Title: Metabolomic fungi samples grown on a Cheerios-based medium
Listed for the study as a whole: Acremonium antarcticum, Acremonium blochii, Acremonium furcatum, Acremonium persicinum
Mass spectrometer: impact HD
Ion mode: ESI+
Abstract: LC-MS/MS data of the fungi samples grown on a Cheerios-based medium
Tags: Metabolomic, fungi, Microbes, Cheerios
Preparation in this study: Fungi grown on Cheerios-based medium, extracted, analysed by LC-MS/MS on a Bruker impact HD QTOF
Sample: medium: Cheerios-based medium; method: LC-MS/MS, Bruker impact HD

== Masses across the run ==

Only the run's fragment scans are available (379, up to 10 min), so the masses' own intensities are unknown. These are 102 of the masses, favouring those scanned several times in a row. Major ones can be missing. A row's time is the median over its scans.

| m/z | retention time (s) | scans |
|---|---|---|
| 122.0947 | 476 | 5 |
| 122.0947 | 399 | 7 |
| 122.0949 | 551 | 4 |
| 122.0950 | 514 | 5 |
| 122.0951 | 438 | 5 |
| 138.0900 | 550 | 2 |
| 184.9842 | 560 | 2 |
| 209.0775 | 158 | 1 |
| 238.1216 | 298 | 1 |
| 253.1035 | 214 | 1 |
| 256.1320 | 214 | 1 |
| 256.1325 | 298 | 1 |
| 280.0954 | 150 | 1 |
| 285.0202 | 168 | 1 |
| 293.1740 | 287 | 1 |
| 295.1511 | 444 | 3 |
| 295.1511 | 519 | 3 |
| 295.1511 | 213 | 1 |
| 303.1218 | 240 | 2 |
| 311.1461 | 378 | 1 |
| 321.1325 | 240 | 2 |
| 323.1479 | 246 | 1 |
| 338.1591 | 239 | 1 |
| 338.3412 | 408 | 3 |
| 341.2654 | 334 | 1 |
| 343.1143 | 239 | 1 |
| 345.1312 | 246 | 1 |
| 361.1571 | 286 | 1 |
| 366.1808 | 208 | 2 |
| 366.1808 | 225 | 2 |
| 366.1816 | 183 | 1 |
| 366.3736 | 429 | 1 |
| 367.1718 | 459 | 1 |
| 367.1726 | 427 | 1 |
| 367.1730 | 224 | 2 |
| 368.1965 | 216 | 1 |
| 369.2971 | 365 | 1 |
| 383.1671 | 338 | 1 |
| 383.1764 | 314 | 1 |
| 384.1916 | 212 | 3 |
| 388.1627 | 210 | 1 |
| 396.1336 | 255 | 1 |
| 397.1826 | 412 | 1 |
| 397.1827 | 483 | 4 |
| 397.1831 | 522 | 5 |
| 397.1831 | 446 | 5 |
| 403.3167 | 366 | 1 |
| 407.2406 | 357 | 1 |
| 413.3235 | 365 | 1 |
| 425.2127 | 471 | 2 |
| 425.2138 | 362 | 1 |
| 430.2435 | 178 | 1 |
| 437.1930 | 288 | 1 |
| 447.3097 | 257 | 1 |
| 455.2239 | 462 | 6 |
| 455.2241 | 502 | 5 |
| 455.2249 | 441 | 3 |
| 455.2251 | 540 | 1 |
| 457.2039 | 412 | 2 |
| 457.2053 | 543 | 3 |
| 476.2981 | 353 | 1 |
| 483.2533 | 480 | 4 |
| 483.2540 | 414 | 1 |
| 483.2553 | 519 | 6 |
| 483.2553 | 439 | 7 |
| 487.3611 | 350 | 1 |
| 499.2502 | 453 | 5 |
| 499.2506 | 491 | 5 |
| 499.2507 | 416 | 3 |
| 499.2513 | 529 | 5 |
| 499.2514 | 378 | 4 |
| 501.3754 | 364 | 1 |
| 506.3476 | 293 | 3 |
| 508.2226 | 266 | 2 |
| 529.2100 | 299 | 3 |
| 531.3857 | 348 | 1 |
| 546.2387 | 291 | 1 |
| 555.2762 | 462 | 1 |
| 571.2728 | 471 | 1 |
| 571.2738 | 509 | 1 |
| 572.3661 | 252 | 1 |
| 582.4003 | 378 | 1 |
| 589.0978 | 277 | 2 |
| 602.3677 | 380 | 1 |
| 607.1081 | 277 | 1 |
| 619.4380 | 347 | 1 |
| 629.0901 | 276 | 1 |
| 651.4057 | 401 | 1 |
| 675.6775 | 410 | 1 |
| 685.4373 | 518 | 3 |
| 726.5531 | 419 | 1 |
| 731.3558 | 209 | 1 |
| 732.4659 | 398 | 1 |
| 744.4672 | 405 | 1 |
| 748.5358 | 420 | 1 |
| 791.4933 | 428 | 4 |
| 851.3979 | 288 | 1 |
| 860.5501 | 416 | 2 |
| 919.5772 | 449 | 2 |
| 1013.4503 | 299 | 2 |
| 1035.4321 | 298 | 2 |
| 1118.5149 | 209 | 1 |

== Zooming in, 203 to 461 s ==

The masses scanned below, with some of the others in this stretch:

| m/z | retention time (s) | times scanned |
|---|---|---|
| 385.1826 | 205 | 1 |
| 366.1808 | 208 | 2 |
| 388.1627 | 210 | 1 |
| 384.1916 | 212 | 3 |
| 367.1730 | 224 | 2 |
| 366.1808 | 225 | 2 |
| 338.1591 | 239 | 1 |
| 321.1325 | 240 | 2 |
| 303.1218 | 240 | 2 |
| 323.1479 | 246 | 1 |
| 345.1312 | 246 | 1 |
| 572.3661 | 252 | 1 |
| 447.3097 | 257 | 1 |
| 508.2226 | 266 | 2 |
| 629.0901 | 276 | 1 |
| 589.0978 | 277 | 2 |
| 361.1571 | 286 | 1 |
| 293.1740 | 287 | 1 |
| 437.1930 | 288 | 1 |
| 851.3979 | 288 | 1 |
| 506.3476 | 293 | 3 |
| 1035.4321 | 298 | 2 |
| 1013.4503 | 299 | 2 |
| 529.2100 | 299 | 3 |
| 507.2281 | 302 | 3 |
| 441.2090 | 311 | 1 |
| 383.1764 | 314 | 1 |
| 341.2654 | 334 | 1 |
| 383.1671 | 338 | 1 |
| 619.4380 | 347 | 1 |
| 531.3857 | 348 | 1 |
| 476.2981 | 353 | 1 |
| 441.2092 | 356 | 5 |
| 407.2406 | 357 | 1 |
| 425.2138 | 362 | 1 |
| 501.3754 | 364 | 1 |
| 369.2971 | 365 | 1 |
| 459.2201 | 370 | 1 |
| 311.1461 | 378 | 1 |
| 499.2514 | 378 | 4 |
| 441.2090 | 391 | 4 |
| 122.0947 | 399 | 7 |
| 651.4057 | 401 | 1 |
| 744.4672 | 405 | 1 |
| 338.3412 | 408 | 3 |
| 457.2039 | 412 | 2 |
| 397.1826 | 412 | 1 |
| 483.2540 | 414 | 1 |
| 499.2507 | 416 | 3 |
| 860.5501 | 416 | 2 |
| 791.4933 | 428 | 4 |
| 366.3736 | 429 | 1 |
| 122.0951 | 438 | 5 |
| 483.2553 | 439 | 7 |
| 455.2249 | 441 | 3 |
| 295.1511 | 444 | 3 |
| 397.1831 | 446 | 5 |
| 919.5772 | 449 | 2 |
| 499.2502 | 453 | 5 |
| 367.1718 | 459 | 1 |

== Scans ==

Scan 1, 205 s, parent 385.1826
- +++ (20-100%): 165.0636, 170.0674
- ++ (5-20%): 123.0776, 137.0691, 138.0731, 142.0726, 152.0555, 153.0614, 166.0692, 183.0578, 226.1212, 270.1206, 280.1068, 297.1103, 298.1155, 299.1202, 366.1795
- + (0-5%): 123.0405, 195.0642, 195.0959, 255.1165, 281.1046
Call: The ion is C17H30NaO8+. This scan alone may not settle the call. Much of the strong signal is not assigned to this ion.

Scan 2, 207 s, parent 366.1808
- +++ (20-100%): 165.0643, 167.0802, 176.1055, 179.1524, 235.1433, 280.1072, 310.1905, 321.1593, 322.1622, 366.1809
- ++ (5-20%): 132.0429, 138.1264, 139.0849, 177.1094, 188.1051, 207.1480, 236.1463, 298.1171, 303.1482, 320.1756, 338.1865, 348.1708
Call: [M+H]+ of Brevianamide A (C21H23N3O3); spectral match. CC1(C)C2CC34CCCN3C(=O)C2(CC12Nc1ccccc1C2=O)NC4=O. Compound class: Organoheterocyclic compounds / Azaspirodecane derivatives.

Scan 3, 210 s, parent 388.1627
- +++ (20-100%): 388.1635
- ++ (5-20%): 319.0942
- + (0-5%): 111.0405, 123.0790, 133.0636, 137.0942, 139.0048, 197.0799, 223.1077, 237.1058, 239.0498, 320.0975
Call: Appears at about the same time as scan 2, and the two masses fit one molecule, C21H23N3O3, as [M+H]+ there and [M+Na]+ here. Likely Brevianamide A, CC1(C)C2CC34CCCN3C(=O)C2(CC12Nc1ccccc1C2=O)N=C4O or a close isomer (C21H23N3O3, [M+Na]+). Another ion of the same compound would help confirm this. (p = 0.72)

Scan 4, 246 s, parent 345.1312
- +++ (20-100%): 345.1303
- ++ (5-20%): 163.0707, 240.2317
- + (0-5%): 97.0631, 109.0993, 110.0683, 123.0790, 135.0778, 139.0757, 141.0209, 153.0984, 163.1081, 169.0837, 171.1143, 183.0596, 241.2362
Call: Best ion formula, uncertain: C17H22NaO6+. (p = 0.56)

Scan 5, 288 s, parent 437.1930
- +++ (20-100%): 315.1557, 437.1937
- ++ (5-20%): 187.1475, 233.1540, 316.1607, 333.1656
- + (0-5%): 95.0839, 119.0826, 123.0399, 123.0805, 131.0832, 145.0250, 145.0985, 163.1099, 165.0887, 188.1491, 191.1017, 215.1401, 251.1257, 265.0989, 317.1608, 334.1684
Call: Best ion formula, uncertain: C24H30NaO6+. (p = 0.80)

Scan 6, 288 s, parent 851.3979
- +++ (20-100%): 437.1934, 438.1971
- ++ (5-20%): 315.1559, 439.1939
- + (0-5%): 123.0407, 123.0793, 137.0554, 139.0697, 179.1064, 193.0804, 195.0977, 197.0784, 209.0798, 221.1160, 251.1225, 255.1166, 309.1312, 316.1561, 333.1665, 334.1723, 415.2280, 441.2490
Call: Best ion formula, uncertain: C48H60NaO12+. (p = 0.79)

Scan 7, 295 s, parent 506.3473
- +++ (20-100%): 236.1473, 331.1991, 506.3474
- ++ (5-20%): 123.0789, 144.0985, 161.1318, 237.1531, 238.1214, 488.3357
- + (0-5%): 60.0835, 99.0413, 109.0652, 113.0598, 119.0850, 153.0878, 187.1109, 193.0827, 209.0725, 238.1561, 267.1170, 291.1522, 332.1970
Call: Probably LDGTS 19:5, C29H47NO6, as [M+H]+. (p = 0.74)

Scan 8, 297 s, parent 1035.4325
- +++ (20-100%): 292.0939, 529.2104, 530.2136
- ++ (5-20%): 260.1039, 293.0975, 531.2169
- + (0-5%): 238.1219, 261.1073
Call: The ion is C64H60N4NaO8+. Much of the strong signal is not assigned to this ion.

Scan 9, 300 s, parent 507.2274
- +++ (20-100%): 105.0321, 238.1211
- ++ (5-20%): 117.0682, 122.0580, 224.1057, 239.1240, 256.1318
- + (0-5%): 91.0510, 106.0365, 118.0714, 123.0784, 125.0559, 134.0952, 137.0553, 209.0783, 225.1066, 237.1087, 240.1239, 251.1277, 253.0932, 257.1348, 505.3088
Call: Characteristic ions: 105.0321 benzoyl. C32H30N2O4, seen as [M+H]+. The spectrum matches Asperphenamate, O=C(NC(COC(=O)C(Cc1ccccc1)NC(=O)c1ccccc1)Cc1ccccc1)c1ccccc1 (MSI level 2). (Organic acids and derivatives > Carboxylic acids and derivatives)

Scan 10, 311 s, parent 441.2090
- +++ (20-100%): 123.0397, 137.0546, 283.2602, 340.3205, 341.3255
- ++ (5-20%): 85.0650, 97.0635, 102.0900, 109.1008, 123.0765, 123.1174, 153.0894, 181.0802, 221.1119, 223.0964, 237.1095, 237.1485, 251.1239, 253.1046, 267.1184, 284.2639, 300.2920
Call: Small ions: 109.1008 C8H13+, 85.0650 C5H9O+.

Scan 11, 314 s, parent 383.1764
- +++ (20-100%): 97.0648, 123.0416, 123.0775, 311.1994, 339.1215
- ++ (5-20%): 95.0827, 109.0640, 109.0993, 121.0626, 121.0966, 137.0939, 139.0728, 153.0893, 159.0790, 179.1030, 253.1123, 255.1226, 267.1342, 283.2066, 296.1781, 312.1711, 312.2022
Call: Small ions: 97.0648 C6H9O+.

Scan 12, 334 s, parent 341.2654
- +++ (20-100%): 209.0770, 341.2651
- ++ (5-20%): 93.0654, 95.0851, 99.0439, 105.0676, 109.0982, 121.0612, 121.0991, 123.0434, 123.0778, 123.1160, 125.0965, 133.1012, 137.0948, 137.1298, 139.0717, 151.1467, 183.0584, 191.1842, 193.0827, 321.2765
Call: Small ions: 151.1467 C11H19+, 133.1012 C10H13+, 123.1160 C9H15+, 95.0851 C7H11+.

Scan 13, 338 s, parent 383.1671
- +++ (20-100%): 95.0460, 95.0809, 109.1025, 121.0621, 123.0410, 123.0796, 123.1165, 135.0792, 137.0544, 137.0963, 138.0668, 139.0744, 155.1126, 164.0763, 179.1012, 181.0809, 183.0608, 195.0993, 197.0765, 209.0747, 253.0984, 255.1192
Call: Best ion formula, uncertain: C19H27O8+. This scan alone may not settle the call. Much of the strong signal is not assigned to this ion.

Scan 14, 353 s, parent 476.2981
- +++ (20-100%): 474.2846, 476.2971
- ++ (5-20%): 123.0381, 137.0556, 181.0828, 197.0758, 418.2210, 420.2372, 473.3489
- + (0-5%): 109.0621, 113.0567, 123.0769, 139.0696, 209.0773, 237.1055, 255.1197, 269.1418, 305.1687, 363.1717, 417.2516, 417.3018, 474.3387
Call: Best ion formula, uncertain: C25H43NNaO6+. This scan alone may not settle the call.

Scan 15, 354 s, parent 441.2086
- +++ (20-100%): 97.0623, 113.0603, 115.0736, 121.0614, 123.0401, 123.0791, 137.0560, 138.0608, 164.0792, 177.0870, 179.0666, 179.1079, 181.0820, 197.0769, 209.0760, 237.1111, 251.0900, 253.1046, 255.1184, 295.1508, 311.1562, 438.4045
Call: Ion C20H34NaO9+, likely [M+Na]+ of C20H34O9; structure open. This scan alone may not settle the call. (p = 0.71)

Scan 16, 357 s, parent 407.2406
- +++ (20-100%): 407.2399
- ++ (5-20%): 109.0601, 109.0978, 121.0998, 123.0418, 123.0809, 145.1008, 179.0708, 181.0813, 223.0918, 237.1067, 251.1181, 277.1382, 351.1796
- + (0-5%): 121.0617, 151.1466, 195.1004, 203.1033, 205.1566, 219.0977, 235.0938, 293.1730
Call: Best ion formula, uncertain: C21H36NaO6+. This scan alone may not settle the call. (p = 0.78)

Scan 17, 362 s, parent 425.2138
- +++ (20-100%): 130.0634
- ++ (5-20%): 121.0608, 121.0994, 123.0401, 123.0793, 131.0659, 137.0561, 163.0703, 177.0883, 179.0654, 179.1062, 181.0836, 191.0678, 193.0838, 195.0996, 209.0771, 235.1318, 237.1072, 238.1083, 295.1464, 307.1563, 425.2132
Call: Best ion formula, uncertain: C20H34NaO8+. This scan alone may not settle the call.

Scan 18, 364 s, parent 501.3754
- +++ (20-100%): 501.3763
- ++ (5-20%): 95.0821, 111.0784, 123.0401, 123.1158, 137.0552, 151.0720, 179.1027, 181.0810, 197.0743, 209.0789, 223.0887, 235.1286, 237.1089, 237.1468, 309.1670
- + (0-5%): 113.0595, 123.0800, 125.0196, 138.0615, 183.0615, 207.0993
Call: Small ions: 123.1158 C9H15+, 113.0595 C6H9O2+.

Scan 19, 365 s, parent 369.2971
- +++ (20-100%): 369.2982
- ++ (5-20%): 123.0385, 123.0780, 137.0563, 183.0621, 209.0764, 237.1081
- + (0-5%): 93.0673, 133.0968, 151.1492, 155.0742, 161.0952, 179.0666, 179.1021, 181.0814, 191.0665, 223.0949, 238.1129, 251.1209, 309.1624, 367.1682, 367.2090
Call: Best ion formula, uncertain: C22H41O4+. This scan alone may not settle the call.

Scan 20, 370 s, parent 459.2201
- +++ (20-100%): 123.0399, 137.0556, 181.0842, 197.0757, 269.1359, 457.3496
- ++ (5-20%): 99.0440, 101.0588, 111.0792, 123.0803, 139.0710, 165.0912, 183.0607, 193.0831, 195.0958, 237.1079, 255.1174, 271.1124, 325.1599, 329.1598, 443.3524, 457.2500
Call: Unassigned.

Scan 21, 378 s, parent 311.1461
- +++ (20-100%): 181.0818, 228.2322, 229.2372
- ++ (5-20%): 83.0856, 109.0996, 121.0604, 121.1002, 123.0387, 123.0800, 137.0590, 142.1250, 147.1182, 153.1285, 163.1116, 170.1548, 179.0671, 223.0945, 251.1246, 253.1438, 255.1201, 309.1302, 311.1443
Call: Best ion formula, uncertain: C14H24NaO6+. This scan alone may not settle the call.

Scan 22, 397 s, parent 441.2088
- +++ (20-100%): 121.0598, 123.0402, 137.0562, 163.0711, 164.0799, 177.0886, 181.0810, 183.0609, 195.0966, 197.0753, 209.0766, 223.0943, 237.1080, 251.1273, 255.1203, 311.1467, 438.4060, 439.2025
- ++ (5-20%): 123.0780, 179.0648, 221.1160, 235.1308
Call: Ion C20H34NaO9+, likely [M+Na]+ of C20H34O9; structure open. This scan alone may not settle the call. (p = 0.81)

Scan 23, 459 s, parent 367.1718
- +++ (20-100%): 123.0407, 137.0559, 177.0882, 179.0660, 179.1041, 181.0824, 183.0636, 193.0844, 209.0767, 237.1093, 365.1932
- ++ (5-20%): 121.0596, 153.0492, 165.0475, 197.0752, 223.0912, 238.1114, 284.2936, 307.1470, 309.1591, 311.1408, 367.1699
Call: Ion C17H28NaO7+, likely [M+Na]+ of C17H28O7; structure open. This scan alone may not settle the call. (p = 0.72)

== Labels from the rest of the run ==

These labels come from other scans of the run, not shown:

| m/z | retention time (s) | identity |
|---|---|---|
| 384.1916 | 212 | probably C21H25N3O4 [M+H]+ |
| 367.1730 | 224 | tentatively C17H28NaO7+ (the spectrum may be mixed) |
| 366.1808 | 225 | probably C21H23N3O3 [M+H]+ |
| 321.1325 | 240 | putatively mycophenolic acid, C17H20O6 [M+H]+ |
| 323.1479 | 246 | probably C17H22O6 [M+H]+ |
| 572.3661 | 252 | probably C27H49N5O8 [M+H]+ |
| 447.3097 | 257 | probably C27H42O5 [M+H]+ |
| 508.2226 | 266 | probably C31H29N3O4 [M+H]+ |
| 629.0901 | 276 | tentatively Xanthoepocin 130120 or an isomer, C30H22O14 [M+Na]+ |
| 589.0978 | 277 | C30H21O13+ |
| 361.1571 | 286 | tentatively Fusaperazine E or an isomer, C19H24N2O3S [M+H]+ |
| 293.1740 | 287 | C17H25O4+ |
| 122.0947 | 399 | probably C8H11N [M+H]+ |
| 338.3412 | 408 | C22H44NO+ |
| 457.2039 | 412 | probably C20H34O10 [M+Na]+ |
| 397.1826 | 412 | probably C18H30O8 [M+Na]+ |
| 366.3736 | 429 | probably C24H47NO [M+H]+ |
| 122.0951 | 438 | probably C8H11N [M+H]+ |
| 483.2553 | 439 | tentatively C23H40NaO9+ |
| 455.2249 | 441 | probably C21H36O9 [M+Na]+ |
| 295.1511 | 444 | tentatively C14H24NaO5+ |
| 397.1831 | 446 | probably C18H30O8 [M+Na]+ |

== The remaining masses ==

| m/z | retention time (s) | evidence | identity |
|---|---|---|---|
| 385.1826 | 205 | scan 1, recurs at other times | probably C17H30NaO8+ (the spectrum may be mixed) (perhaps background, or a peak's tail) |
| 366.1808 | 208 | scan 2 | putatively Brevianamide A, C21H23N3O3 [M+H]+ |
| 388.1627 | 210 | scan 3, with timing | probably [M+Na]+ of the molecule that gives 366.1808 (putatively Brevianamide A) |
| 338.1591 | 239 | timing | probably [M+NH4]+ of the molecule that gives 321.1325 (putatively mycophenolic acid) |
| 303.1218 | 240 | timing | probably [M+H-H2O]+ of the molecule that gives 321.1325 (putatively mycophenolic acid) |
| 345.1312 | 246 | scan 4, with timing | probably [M+Na]+ of the molecule that gives 323.1479 (C17H22O6) |
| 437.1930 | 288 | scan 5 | tentatively C24H30NaO6+ |
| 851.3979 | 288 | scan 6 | tentatively C48H60NaO12+ |
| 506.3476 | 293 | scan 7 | likely LDGTS 19:5, C29H47NO6 [M+H]+ |
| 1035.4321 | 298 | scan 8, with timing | probably [2M+Na]+ of the molecule that gives 507.2281 (putatively Asperphenamate) |
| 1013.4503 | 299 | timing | probably [2M+H]+ of the molecule that gives 507.2281 (putatively Asperphenamate) |
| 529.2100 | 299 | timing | probably [M+Na]+ of the molecule that gives 507.2281 (putatively Asperphenamate) |
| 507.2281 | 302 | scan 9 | putatively Asperphenamate, C32H30N2O4 [M+H]+ |
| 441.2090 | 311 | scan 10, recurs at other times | not assigned (perhaps background, or a peak's tail) |
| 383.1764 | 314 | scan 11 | not assigned |
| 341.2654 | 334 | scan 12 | not assigned |
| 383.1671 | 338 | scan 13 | tentatively C19H27O8+ (the spectrum may be mixed) |
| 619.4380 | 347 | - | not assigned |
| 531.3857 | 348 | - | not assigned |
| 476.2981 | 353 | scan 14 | tentatively C25H43NNaO6+ |
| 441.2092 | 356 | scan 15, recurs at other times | probably C20H34O9 [M+Na]+ (perhaps background, or a peak's tail) |
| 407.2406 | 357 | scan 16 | tentatively C21H36NaO6+ |
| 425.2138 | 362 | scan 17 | tentatively C20H34NaO8+ |
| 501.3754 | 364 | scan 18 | not assigned |
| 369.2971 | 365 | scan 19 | tentatively C22H41O4+ |
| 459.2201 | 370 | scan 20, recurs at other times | not assigned (perhaps background, or a peak's tail) |
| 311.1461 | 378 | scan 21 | tentatively C14H24NaO6+ |
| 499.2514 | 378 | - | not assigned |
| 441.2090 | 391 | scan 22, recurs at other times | probably C20H34O9 [M+Na]+ (perhaps background, or a peak's tail) |
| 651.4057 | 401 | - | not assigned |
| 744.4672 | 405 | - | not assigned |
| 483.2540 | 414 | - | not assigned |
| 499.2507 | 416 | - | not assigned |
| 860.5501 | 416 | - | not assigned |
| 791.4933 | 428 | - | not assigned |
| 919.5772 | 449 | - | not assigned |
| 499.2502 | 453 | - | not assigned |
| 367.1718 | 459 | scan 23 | probably C17H28O7 [M+Na]+ |

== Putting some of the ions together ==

- At 208 s, 2 masses probably come from one molecule, putatively Brevianamide A (C21H23N3O3): 366.1808 [M+H]+ and 388.1627 [M+Na]+.
- At 240 s, 3 masses probably come from one molecule, putatively mycophenolic acid (C17H20O6): 321.1325 [M+H]+, 338.1591 [M+NH4]+ and 303.1218 [M+H-H2O]+.
- At 246 s, 2 masses probably come from one molecule, C17H22O6: 323.1479 [M+H]+ and 345.1312 [M+Na]+.
- At 302 s, 4 masses probably come from one molecule, putatively Asperphenamate (C32H30N2O4): 507.2281 [M+H]+, 529.2100 [M+Na]+, 1013.4503 [2M+H]+ and 1035.4321 [2M+Na]+.